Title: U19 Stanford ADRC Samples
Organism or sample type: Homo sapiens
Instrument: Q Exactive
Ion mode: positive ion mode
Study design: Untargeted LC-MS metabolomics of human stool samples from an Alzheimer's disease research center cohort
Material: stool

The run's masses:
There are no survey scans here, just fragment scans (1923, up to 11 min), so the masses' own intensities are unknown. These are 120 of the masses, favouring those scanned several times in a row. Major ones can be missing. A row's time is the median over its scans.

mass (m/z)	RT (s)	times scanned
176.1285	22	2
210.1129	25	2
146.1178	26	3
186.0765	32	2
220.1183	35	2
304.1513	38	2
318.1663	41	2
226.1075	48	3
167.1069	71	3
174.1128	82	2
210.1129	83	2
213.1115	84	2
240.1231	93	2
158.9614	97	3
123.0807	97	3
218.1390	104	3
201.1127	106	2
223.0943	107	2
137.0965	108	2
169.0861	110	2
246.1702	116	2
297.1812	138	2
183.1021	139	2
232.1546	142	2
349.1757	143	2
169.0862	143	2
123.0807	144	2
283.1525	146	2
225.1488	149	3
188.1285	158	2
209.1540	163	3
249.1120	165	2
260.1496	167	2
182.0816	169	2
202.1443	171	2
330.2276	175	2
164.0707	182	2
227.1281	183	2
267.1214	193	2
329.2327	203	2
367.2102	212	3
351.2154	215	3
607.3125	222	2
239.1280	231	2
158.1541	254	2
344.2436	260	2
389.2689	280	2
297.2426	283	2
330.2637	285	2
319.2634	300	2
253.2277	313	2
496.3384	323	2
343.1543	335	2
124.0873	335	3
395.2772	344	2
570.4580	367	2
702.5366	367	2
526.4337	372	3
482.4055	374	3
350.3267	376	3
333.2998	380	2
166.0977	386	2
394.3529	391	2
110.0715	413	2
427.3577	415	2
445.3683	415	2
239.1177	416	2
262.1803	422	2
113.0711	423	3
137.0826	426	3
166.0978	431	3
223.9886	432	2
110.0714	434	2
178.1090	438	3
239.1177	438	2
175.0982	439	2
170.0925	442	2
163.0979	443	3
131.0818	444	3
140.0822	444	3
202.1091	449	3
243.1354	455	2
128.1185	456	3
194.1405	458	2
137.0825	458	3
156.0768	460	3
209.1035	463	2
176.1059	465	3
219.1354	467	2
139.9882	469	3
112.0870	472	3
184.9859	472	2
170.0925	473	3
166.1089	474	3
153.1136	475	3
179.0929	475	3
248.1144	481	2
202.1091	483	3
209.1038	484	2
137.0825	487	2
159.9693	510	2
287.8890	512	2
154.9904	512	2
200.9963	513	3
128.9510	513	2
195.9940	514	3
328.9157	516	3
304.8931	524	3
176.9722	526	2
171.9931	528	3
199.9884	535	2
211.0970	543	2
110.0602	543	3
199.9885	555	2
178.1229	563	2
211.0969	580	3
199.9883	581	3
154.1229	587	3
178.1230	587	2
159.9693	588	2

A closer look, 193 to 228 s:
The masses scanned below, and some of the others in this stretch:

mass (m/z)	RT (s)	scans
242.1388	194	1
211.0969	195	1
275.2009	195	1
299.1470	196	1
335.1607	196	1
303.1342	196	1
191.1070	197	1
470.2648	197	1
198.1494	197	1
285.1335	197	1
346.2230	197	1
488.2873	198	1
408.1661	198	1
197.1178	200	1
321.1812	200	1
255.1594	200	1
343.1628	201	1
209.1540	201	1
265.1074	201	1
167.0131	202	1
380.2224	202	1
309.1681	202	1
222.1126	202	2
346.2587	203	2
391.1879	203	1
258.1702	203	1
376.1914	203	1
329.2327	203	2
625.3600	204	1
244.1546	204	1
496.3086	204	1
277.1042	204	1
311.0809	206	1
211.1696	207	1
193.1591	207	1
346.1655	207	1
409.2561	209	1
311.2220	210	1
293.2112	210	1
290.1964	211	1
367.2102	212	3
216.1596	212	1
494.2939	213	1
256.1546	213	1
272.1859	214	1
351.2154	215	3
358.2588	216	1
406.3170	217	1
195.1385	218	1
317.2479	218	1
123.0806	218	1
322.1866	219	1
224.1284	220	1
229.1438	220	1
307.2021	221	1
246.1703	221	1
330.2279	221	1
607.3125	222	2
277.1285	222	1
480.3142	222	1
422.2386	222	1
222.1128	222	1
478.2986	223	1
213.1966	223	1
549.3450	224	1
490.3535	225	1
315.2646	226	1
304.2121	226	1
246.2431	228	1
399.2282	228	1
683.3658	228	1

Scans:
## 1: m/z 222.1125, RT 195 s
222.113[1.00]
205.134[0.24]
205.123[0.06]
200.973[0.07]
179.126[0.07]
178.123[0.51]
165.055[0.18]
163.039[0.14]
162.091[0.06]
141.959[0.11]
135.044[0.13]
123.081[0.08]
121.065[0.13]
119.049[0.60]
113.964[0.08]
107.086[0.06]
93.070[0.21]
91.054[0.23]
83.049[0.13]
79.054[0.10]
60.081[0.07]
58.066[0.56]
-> The ion is C12H16NO3+. Confidence 1.00.
Peak assignments:
- 58.066: C3H8N+
- 60.081: C3H10N+
- 79.054: C6H7+
- 83.049: C5H7O+
- 91.054: C7H7+
- 93.070: C7H9+
- 107.086: C8H11+
- 119.049: C8H7O+
- 121.065: C8H9O+
- 123.081: C8H11O+ (loss of C4H5NO2)
- 135.044: C8H7O2+ (loss of C4H9NO)
- 162.091: C10H12NO+ (loss of C2H4O2)
- 163.039: C9H7O3+ (loss of C3H9N)
- 165.055: C9H9O3+ (loss of C3H7N)
- 178.123: C11H16NO+ (loss of CO2)
- 222.113: C12H16NO3+ (precursor)

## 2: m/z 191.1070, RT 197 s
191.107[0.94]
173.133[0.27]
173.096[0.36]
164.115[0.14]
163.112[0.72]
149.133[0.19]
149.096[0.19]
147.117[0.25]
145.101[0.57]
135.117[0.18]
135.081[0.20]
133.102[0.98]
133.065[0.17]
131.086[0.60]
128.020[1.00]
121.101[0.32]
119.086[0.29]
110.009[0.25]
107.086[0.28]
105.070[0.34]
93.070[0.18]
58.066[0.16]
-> The ion is C12H15O2+. Possibly formed in the source. Confidence 1.00.
Peak assignments:
- 93.070: C7H9+ (loss of C5H6O2)
- 105.070: C8H9+ (loss of C4H6O2)
- 107.086: C8H11+ (loss of C4H4O2)
- 119.086: C9H11+ (loss of C3H4O2)
- 121.101: C9H13+ (loss of C3H2O2)
- 131.086: C10H11+ (loss of C2H4O2)
- 133.065: C9H9O+ (loss of C3H6O)
- 133.102: C10H13+ (loss of C2H2O2)
- 135.081: C9H11O+ (loss of C3H4O)
- 135.117: C10H15+ (loss of C2O2)
- 145.101: C11H13+ (loss of CH2O2)
- 147.117: C11H15+ (loss of CO2)
- 149.096: C10H13O+ (loss of C2H2O)
- 163.112: C11H15O+ (loss of CO)
- 173.096: C12H13O+ (loss of H2O)
- 191.107: C12H15O2+ (precursor)

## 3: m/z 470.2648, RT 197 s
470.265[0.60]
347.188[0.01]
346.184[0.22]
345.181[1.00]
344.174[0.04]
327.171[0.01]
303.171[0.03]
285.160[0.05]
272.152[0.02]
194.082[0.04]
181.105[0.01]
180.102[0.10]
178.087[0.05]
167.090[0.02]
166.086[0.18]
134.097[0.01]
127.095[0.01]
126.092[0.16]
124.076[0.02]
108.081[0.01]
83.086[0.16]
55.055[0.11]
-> Ion formula probably C26H36N3O5+. Possibly formed in the source. Confidence 0.86.
Peak assignments:
- 55.055: C4H7+
- 83.086: C6H11+
- 126.092: C7H12NO+
- 166.086: C9H12NO2+
- 178.087: C10H12NO2+
- 180.102: C10H14NO2+
- 285.160: C17H21N2O2+
- 345.181: C19H25N2O4+
- 470.265: C26H36N3O5+ (precursor)

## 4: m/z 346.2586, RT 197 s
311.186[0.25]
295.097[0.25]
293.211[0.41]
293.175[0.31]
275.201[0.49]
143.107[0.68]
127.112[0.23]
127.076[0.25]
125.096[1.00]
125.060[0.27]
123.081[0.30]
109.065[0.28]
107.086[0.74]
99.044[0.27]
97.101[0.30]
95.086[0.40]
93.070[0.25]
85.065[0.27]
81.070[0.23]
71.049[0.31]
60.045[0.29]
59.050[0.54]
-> Ion formula probably C18H36NO5+. Confidence 0.80.
Peak assignments:
- 59.050: C3H7O+
- 71.049: C4H7O+
- 81.070: C6H9+
- 85.065: C5H9O+
- 93.070: C7H9+
- 95.086: C7H11+
- 97.101: C7H13+
- 99.044: C5H7O2+
- 107.086: C8H11+
- 109.065: C7H9O+
- 123.081: C8H11O+
- 125.060: C7H9O2+
- 125.096: C8H13O+
- 127.076: C7H11O2+
- 127.112: C8H15O+
- 143.107: C8H15O2+
- 275.201: C18H27O2+
- 293.211: C18H29O3+ (loss of 2 H2O + NH3)

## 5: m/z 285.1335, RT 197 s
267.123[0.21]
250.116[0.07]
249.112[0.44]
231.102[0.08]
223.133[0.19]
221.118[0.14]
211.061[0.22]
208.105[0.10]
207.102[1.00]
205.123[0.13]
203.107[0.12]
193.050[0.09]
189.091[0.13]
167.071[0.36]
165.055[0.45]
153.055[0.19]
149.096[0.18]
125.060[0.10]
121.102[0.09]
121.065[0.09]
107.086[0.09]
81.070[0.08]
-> Likely formula C14H20O6 ([M+H]+, ion C14H21O6+). Confidence 0.96.
Peak assignments:
- 81.070: C6H9+
- 107.086: C8H11+
- 121.065: C8H9O+
- 121.102: C9H13+
- 125.060: C7H9O2+
- 149.096: C10H13O+
- 153.055: C8H9O3+
- 165.055: C9H9O3+
- 167.071: C9H11O3+
- 189.091: C12H13O2+
- 203.107: C13H15O2+
- 205.123: C13H17O2+ (loss of CH4O4)
- 207.102: C12H15O3+ (loss of C2H6O3)
- 211.061: C10H11O5+ (loss of C4H10O)
- 221.118: C13H17O3+ (loss of CH2O2 + H2O)
- 223.133: C13H19O3+ (loss of CH2O3)
- 231.102: C14H15O3+ (loss of 3 H2O)
- 249.112: C14H17O4+ (loss of 2 H2O)
- 267.123: C14H19O5+ (loss of H2O)
Possible structures for C14H20O6 [M+H]+ (probability):
- Cc1c(CCCC(C)O)oc(CCC(=O)O)c1C(=O)O, p=0.21
- not listed, p=0.79

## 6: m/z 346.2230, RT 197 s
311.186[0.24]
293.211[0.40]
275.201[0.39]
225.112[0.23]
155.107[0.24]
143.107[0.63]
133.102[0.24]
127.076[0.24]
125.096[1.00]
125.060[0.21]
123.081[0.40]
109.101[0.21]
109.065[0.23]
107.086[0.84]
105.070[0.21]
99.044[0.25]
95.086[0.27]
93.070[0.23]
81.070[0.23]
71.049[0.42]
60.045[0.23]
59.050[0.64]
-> Ion formula probably C17H32NO6+. Confidence 0.88.
Peak assignments:
- 59.050: C3H7O+
- 71.049: C4H7O+
- 81.070: C6H9+
- 93.070: C7H9+
- 95.086: C7H11+
- 99.044: C5H7O2+
- 105.070: C8H9+
- 107.086: C8H11+
- 109.065: C7H9O+
- 109.101: C8H13+
- 123.081: C8H11O+
- 125.060: C7H9O2+
- 125.096: C8H13O+
- 127.076: C7H11O2+
- 133.102: C10H13+
- 143.107: C8H15O2+
- 155.107: C9H15O2+
- 311.186: C17H27O5+ (loss of H2O + NH3)

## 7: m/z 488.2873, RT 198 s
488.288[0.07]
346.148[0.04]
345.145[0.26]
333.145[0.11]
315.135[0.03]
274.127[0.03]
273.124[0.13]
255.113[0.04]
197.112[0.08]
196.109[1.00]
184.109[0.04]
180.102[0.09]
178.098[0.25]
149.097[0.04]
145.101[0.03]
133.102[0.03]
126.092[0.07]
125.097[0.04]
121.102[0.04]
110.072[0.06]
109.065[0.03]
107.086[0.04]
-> Fragments with one fitting formula: 126.092 C7H12NO+, 110.072 C5H8N3+. Ranked ion formulas (unconfirmed): C25H38N5O5+ 0.23.

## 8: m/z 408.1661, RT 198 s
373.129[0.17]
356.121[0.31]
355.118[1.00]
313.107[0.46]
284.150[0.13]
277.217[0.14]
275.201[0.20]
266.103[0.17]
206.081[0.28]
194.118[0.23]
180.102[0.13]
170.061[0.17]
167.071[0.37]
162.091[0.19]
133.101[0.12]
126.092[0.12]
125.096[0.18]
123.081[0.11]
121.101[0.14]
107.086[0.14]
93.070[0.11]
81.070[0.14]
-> The ion is C20H26NO8+. Confidence 0.92.
Peak assignments:
- 81.070: C6H9+
- 93.070: C7H9+
- 107.086: C8H11+
- 121.101: C9H13+
- 123.081: C8H11O+
- 125.096: C8H13O+
- 133.101: C10H13+
- 162.091: C10H12NO+
- 167.071: C9H11O3+
- 170.061: C11H8NO+
- 180.102: C10H14NO2+
- 194.118: C11H16NO2+
- 206.081: C11H12NO3+
- 266.103: C13H16NO5+
- 284.150: C14H22NO5+
- 313.107: C18H17O5+
- 355.118: C20H19O6+ (loss of 2 H2O + NH3)
- 373.129: C20H21O7+ (loss of H2O + NH3)

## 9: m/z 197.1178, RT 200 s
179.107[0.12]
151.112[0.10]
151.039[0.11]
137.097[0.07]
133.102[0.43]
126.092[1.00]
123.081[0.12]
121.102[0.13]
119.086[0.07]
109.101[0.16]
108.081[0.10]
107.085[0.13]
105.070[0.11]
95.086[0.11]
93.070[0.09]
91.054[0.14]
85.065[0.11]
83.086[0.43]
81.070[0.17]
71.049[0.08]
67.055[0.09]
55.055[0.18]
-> The ion is C11H17O3+. Confidence 0.99.
Peak assignments:
- 55.055: C4H7+
- 67.055: C5H7+
- 71.049: C4H7O+
- 81.070: C6H9+
- 83.086: C6H11+
- 85.065: C5H9O+
- 91.054: C7H7+
- 93.070: C7H9+
- 95.086: C7H11+
- 105.070: C8H9+ (loss of C3H8O3)
- 107.085: C8H11+ (loss of C3H6O3)
- 109.101: C8H13+ (loss of C3H4O3)
- 119.086: C9H11+ (loss of C2H6O3)
- 121.102: C9H13+ (loss of C2H4O3)
- 123.081: C8H11O+ (loss of C3H6O2)
- 133.102: C10H13+ (loss of CH2O2 + H2O)
- 137.097: C9H13O+ (loss of C2H4O2)
- 151.112: C10H15O+ (loss of CH2O2)
- 179.107: C11H15O2+ (loss of H2O)

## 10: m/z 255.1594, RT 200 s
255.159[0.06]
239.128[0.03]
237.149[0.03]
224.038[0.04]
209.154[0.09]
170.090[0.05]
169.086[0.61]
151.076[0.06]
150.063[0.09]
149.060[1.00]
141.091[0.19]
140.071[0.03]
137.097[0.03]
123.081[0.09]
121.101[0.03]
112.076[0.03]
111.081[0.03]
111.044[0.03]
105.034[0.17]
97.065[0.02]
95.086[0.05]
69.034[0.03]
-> Likely formula C14H22O4 ([M+H]+, ion C14H23O4+). Much of the strong signal is not assigned to this ion.

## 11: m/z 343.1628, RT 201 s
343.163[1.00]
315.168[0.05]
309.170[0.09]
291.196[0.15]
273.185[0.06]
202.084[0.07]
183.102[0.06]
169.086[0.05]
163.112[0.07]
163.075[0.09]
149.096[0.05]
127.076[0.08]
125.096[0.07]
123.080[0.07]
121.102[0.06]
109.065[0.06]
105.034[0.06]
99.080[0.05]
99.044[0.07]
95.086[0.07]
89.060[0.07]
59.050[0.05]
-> Ion formula probably C17H24N2NaO4+. Confidence 0.51.
Peak assignments:
- 59.050: C3H7O+
- 95.086: C7H11+
- 99.044: C5H7O2+
- 99.080: C6H11O+
- 105.034: C7H5O+
- 109.065: C7H9O+
- 121.102: C9H13+
- 123.080: C8H11O+
- 125.096: C8H13O+
- 127.076: C7H11O2+
- 149.096: C10H13O+
- 163.075: C10H11O2+
- 163.112: C11H15O+
- 169.086: C9H13O3+
- 183.102: C10H15O3+
- 202.084: C10H13NNaO2+
- 315.168: C16H24N2NaO3+ (loss of CO)
- 343.163: C17H24N2NaO4+ (precursor)
Possible structures for C17H24N2O4 [M+Na]+ (probability):
- COC(=O)C(Cc1ccccc1)NC(=O)C(CC(C)C)NC=O, p=0.19
- not listed, p=0.81

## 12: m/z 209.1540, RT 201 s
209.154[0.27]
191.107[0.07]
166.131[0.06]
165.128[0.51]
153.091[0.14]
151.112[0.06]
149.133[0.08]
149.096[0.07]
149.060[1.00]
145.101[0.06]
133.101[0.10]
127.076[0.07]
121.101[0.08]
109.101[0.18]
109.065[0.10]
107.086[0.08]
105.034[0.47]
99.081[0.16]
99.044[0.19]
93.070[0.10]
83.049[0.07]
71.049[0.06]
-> Likely formula C13H20O2 ([M+H]+, ion C13H21O2+). Confidence 0.89.
Peak assignments:
- 71.049: C4H7O+
- 83.049: C5H7O+
- 93.070: C7H9+
- 99.044: C5H7O2+
- 99.081: C6H11O+
- 105.034: C7H5O+
- 107.086: C8H11+
- 109.065: C7H9O+
- 109.101: C8H13+
- 121.101: C9H13+ (loss of C4H8O2)
- 127.076: C7H11O2+ (loss of C6H10)
- 133.101: C10H13+ (loss of C3H8O2)
- 145.101: C11H13+
- 149.096: C10H13O+ (loss of C3H8O)
- 149.133: C11H17+ (loss of C2H4O2)
- 151.112: C10H15O+ (loss of C3H6O)
- 153.091: C9H13O2+ (loss of C4H8)
- 165.128: C11H17O+ (loss of C2H4O)
- 209.154: C13H21O2+ (precursor)

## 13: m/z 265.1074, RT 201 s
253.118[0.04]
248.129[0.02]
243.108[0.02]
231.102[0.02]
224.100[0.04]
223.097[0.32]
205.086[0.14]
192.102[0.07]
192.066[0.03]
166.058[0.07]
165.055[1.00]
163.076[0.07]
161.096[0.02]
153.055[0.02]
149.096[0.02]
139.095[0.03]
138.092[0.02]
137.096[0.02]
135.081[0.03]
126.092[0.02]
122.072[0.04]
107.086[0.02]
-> Likely formula C14H16O5 ([M+H]+, ion C14H17O5+). Confidence 0.84.
Peak assignments:
- 163.076: C10H11O2+
- 165.055: C9H9O3+
- 205.086: C12H13O3+ (loss of C2H4O2)
- 223.097: C12H15O4+ (loss of C2H2O)

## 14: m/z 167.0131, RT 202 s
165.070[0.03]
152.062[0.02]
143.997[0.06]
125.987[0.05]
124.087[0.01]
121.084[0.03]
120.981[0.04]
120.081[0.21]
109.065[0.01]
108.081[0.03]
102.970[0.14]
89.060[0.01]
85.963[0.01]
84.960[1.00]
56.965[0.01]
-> Probably not a sample metabolite as such: calcium adduct ion, CaC5H7N2O2+. Confidence 0.86.

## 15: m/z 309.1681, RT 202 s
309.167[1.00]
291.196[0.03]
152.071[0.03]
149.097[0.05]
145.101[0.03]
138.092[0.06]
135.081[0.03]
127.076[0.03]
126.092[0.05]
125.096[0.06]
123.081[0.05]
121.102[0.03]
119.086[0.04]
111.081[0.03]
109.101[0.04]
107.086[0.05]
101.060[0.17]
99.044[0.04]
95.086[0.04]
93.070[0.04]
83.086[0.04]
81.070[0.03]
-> Fragments with one fitting formula: 149.097 C10H13O+, 145.101 C11H13+, 138.092 C8H12NO+, 135.081 C9H11O+, 127.076 C7H11O2+, 126.092 C7H12NO+, 125.096 C8H13O+, 123.081 C8H11O+, 121.102 C9H13+, 119.086 C9H11+, 111.081 C7H11O+, 109.101 C8H13+, 107.086 C8H11+, 101.060 C5H9O2+, 99.044 C5H7O2+, 95.086 C7H11+, 93.070 C7H9+, 83.086 C6H11+, 81.070 C6H9+.

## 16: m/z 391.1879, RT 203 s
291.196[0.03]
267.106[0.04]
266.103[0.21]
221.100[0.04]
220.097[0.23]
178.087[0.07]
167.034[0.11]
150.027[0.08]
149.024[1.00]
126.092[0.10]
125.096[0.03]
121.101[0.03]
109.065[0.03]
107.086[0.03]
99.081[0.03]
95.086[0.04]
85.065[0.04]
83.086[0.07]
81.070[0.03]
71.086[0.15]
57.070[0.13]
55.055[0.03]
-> Ion formula probably C20H27N2O6+. Confidence 0.51.
Peak assignments:
- 57.070: C4H9+
- 71.086: C5H11+
- 83.086: C6H11+
- 126.092: C7H12NO+
- 149.024: C8H5O3+
- 167.034: C8H7O4+
- 178.087: C10H12NO2+
- 220.097: C12H14NO3+
- 266.103: C13H16NO5+

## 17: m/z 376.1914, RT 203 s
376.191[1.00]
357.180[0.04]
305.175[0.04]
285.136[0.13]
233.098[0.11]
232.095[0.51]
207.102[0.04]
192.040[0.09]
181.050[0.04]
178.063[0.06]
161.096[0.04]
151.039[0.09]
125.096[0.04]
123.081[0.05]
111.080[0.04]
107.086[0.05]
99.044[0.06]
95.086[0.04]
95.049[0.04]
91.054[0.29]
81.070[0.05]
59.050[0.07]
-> Fragments with one fitting formula: 125.096 C8H13O+, 123.081 C8H11O+, 111.080 C7H11O+, 107.086 C8H11+, 99.044 C5H7O2+, 95.086 C7H11+, 95.049 C6H7O+, 91.054 C7H7+, 81.070 C6H9+, 59.050 C3H7O+. Possible markers: 91.054 (benzyl or tropylium).

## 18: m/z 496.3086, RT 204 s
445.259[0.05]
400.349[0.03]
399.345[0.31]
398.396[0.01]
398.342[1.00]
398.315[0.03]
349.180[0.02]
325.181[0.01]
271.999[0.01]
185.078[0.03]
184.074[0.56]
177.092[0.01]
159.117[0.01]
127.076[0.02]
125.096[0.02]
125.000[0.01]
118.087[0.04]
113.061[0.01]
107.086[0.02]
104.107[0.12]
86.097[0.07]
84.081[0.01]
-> Fragments with one fitting formula: 104.107 C5H14NO+, 86.097 C5H12N+.

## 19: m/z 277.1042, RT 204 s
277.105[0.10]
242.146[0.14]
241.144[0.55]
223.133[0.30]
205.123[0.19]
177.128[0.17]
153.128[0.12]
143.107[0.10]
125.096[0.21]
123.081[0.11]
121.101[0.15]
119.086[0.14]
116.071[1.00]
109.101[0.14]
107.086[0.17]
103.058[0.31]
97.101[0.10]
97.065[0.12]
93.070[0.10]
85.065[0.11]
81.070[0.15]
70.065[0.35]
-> Fragments with one fitting formula: 153.128 C10H17O+, 143.107 C8H15O2+, 125.096 C8H13O+, 123.081 C8H11O+, 121.101 C9H13+, 119.086 C9H11+, 116.071 C5H10NO2+, 109.101 C8H13+, 107.086 C8H11+, 97.101 C7H13+, 97.065 C6H9O+, 93.070 C7H9+, 85.065 C5H9O+, 81.070 C6H9+, 70.065 C4H8N+. Possible markers: 70.065 (proline immonium).

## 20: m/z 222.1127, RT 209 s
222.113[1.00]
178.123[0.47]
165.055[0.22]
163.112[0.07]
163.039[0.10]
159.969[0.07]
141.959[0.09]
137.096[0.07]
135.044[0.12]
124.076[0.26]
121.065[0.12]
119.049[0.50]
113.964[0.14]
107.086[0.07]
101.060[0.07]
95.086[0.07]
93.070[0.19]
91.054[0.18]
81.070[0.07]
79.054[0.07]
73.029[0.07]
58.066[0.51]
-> The ion is C12H16NO3+. Confidence 0.99.
Peak assignments:
- 58.066: C3H8N+
- 73.029: C3H5O2+
- 79.054: C6H7+
- 81.070: C6H9+
- 91.054: C7H7+
- 93.070: C7H9+
- 95.086: C7H11+
- 101.060: C5H9O2+
- 107.086: C8H11+
- 119.049: C8H7O+
- 121.065: C8H9O+
- 124.076: C7H10NO+ (loss of C5H6O2)
- 135.044: C8H7O2+ (loss of C4H9NO)
- 137.096: C9H13O+ (loss of C3H3NO2)
- 163.039: C9H7O3+ (loss of C3H9N)
- 163.112: C11H15O+ (loss of CHNO2)
- 165.055: C9H9O3+ (loss of C3H7N)
- 178.123: C11H16NO+ (loss of CO2)
- 222.113: C12H16NO3+ (precursor)

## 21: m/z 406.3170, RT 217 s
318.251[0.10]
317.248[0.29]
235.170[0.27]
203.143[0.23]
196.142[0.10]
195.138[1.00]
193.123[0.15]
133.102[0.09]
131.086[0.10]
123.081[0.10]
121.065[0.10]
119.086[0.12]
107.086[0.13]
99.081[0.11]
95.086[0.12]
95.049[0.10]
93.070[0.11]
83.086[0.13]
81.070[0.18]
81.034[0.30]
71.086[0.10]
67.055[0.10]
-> Likely formula C21H40O6 ([M+NH4]+, ion C21H44NO6+). Confidence 0.92.
Peak assignments:
- 67.055: C5H7+
- 71.086: C5H11+
- 81.034: C5H5O+
- 81.070: C6H9+
- 83.086: C6H11+
- 93.070: C7H9+
- 95.049: C6H7O+
- 95.086: C7H11+
- 99.081: C6H11O+
- 107.086: C8H11+
- 119.086: C9H11+
- 121.065: C8H9O+
- 123.081: C8H11O+
- 131.086: C10H11+
- 133.102: C10H13+
- 193.123: C12H17O2+
- 195.138: C12H19O2+
- 203.143: C14H19O+
- 317.248: C21H33O2+

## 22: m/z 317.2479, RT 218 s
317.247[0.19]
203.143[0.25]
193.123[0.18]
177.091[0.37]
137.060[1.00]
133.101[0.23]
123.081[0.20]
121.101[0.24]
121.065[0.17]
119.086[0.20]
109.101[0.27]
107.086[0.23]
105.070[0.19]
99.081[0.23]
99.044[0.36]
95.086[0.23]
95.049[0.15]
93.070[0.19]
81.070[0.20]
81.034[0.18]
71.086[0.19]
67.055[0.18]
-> The ion is C21H33O2+. Confidence 0.99.
Peak assignments:
- 67.055: C5H7+
- 71.086: C5H11+
- 81.034: C5H5O+
- 81.070: C6H9+
- 93.070: C7H9+
- 95.049: C6H7O+
- 95.086: C7H11+
- 99.044: C5H7O2+
- 99.081: C6H11O+
- 105.070: C8H9+
- 107.086: C8H11+
- 109.101: C8H13+
- 119.086: C9H11+
- 121.065: C8H9O+
- 121.101: C9H13+
- 123.081: C8H11O+
- 133.101: C10H13+
- 137.060: C8H9O2+
- 177.091: C11H13O2+
- 193.123: C12H17O2+
- 203.143: C14H19O+
- 317.247: C21H33O2+ (precursor)

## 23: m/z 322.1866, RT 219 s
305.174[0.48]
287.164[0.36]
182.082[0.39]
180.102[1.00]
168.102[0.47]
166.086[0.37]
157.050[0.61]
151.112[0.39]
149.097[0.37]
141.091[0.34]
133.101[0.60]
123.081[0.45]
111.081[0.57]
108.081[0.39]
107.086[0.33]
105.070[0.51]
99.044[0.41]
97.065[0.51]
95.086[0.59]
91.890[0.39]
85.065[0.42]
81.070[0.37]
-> Ion formula probably C14H28NO7+. The call may need more than this one scan. Confidence 0.62.
Peak assignments:
- 81.070: C6H9+
- 85.065: C5H9O+
- 95.086: C7H11+
- 97.065: C6H9O+
- 99.044: C5H7O2+
- 105.070: C8H9+
- 107.086: C8H11+
- 111.081: C7H11O+
- 123.081: C8H11O+
- 133.101: C10H13+
- 141.091: C8H13O2+
- 149.097: C10H13O+
- 151.112: C10H15O+
- 157.050: C7H9O4+
- 166.086: C9H12NO2+
- 168.102: C9H14NO2+

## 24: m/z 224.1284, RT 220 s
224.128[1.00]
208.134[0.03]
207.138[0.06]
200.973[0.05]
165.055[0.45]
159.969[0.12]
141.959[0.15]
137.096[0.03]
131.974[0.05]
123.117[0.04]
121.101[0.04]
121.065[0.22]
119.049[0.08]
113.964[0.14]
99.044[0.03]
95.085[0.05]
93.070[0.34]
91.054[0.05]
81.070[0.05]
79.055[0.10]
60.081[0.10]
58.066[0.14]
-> The ion is C12H18NO3+. Confidence 1.00.
Peak assignments:
- 58.066: C3H8N+
- 60.081: C3H10N+
- 79.055: C6H7+
- 81.070: C6H9+
- 91.054: C7H7+
- 93.070: C7H9+
- 95.085: C7H11+
- 99.044: C5H7O2+
- 119.049: C8H7O+
- 121.065: C8H9O+
- 121.101: C9H13+
- 123.117: C9H15+
- 137.096: C9H13O+ (loss of C3H5NO2)
- 165.055: C9H9O3+ (loss of C3H9N)
- 224.128: C12H18NO3+ (precursor)

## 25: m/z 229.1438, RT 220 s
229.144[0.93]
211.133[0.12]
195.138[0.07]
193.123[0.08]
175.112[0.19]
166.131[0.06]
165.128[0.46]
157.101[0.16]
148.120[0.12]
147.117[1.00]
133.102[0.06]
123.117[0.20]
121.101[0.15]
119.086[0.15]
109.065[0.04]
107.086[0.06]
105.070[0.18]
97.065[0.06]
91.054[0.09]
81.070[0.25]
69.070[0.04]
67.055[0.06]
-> Tentative: FA 12:2;O2 (C12H20O4, [M+H]+). The places of the oxygens and of any double bond are not determined. Compound class: fatty acid.
Peak assignments:
- 67.055: C5H7+
- 69.070: C5H9+
- 81.070: C6H9+
- 91.054: C7H7+
- 97.065: C6H9O+
- 105.070: C8H9+
- 107.086: C8H11+
- 109.065: C7H9O+
- 119.086: C9H11+
- 121.101: C9H13+
- 123.117: C9H15+
- 133.102: C10H13+
- 147.117: C11H15+
- 157.101: C12H13+
- 165.128: C11H17O+ (loss of CH2O2 + H2O)
- 175.112: C12H15O+ (loss of 3 H2O)
- 193.123: C12H17O2+ (loss of 2 H2O)
- 229.144: C12H21O4+ (precursor)

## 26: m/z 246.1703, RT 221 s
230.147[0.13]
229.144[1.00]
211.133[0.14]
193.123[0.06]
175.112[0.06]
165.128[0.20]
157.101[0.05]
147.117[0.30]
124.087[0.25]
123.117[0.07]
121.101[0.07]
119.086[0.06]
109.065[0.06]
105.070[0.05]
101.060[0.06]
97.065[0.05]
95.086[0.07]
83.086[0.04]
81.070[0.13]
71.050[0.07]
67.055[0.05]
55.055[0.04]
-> Elutes with scan 25, and the two masses fit one molecule, C12H20O4, as [M+H]+ there and [M+NH4]+ here. That would make the ion C12H24NO4+.
Peak assignments:
- 55.055: C4H7+
- 67.055: C5H7+
- 71.050: C4H7O+
- 81.070: C6H9+
- 83.086: C6H11+
- 95.086: C7H11+
- 97.065: C6H9O+
- 101.060: C5H9O2+
- 105.070: C8H9+
- 109.065: C7H9O+
- 119.086: C9H11+
- 121.101: C9H13+
- 123.117: C9H15+
- 147.117: C11H15+
- 157.101: C12H13+
- 165.128: C11H17O+
- 175.112: C12H15O+
- 193.123: C12H17O2+ (loss of 2 H2O + NH3)
- 211.133: C12H19O3+ (loss of H2O + NH3)
- 229.144: C12H21O4+ (loss of NH3)

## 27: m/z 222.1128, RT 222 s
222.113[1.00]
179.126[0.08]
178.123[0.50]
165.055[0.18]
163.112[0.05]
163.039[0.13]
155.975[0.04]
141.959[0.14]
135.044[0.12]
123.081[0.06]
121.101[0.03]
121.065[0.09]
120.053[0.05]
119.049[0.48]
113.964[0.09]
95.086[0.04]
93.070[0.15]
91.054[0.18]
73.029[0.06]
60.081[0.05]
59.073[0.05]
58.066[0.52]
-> The ion is C12H16NO3+. Confidence 1.00.
Peak assignments:
- 58.066: C3H8N+
- 60.081: C3H10N+
- 73.029: C3H5O2+
- 91.054: C7H7+
- 93.070: C7H9+
- 95.086: C7H11+
- 119.049: C8H7O+
- 121.065: C8H9O+
- 121.101: C9H13+
- 123.081: C8H11O+ (loss of C4H5NO2)
- 135.044: C8H7O2+ (loss of C4H9NO)
- 163.039: C9H7O3+ (loss of C3H9N)
- 163.112: C11H15O+ (loss of CHNO2)
- 165.055: C9H9O3+ (loss of C3H7N)
- 178.123: C11H16NO+ (loss of CO2)
- 222.113: C12H16NO3+ (precursor)

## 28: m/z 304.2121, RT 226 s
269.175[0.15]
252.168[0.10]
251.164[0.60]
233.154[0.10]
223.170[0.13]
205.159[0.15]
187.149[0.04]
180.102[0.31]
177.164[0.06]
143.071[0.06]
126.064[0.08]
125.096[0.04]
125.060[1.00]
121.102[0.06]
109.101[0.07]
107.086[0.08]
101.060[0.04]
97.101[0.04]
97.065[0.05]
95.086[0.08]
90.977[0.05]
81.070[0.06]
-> Likely formula C15H26O5 ([M+NH4]+, ion C15H30NO5+). Confidence 0.98.
Peak assignments:
- 81.070: C6H9+
- 95.086: C7H11+
- 97.065: C6H9O+
- 107.086: C8H11+
- 109.101: C8H13+
- 121.102: C9H13+
- 125.060: C7H9O2+
- 125.096: C8H13O+
- 143.071: C7H11O3+
- 177.164: C13H21+
- 205.159: C14H21O+
- 223.170: C14H23O2+
- 233.154: C15H21O2+
- 251.164: C15H23O3+ (loss of 2 H2O + NH3)
- 269.175: C15H25O4+ (loss of H2O + NH3)
Possible structures for C15H26O5 [M+NH4]+ (probability):
- 7-oxopentadecanedioic acid, O=C(O)CCCCCCCC(=O)CCCCCC(=O)O, p=0.11
- not listed, p=0.89

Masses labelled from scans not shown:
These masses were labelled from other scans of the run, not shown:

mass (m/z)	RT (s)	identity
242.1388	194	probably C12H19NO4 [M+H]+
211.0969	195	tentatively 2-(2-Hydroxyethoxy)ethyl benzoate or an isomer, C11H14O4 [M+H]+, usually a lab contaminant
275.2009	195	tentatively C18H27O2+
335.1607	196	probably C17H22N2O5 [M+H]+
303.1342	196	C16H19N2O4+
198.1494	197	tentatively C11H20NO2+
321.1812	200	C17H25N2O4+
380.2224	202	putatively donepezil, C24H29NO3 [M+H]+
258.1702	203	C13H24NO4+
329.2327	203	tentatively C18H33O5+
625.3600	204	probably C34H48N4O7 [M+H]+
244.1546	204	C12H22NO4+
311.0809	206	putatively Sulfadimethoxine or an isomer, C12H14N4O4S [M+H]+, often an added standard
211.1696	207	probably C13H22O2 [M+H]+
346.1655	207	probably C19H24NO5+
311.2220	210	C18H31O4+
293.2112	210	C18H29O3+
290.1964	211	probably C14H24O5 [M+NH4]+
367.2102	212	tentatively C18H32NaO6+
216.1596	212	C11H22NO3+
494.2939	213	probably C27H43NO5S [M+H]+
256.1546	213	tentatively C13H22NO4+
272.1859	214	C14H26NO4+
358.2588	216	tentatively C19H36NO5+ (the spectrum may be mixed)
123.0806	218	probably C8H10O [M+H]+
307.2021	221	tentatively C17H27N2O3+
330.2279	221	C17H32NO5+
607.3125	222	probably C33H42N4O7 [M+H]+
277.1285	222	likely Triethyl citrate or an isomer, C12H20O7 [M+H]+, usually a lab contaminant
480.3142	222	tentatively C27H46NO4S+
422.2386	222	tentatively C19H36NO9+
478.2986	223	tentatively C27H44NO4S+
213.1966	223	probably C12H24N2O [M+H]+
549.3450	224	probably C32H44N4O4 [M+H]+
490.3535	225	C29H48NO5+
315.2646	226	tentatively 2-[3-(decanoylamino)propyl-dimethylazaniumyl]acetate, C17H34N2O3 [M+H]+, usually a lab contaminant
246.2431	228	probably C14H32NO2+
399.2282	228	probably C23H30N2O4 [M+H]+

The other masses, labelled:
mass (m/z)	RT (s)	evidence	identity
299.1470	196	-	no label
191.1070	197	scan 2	C12H15O2+
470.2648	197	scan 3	tentatively C26H36N3O5+
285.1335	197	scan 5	probably C14H20O6 [M+H]+
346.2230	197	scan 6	tentatively C17H32NO6+
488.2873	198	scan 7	no label
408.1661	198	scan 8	C20H26NO8+
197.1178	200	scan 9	C11H17O3+
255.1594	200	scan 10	probably C14H22O4 [M+H]+ (the spectrum may be mixed)
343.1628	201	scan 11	tentatively C17H24N2NaO4+
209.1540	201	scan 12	probably C13H20O2 [M+H]+
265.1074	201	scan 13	probably C14H16O5 [M+H]+
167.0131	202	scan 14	probably a calcium adduct ion
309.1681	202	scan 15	no label
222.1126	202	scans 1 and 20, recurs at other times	C12H16NO3+ (perhaps background, or a peak's tail)
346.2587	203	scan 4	tentatively C18H36NO5+
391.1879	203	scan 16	tentatively C20H27N2O6+
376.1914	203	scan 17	no label
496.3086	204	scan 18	no label
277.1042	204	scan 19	no label
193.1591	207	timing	probably [M+H-H2O]+ of the molecule that gives 211.1696 (C13H22O2)
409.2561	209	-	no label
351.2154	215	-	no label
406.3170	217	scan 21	probably C21H40O6 [M+NH4]+
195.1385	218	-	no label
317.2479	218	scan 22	C21H33O2+
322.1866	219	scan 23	tentatively C14H28NO7+
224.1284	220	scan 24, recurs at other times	C12H18NO3+ (perhaps background, or a peak's tail)
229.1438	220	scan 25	tentatively FA 12:2;O2 or an isomer, C12H20O4 [M+H]+
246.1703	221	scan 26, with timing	probably [M+NH4]+ of the molecule that gives 229.1438 (tentatively FA 12:2;O2 or an isomer)
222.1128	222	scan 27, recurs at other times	C12H16NO3+ (perhaps background, or a peak's tail)
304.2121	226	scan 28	probably C15H26O5 [M+NH4]+
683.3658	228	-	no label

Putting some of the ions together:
- At 207 s, 2 masses probably come from one molecule, C13H22O2: 211.1696 [M+H]+ and 193.1591 [M+H-H2O]+.
- At 220 s, 2 masses probably come from one molecule, tentatively FA 12:2;O2 or an isomer (C12H20O4): 229.1438 [M+H]+ and 246.1703 [M+NH4]+.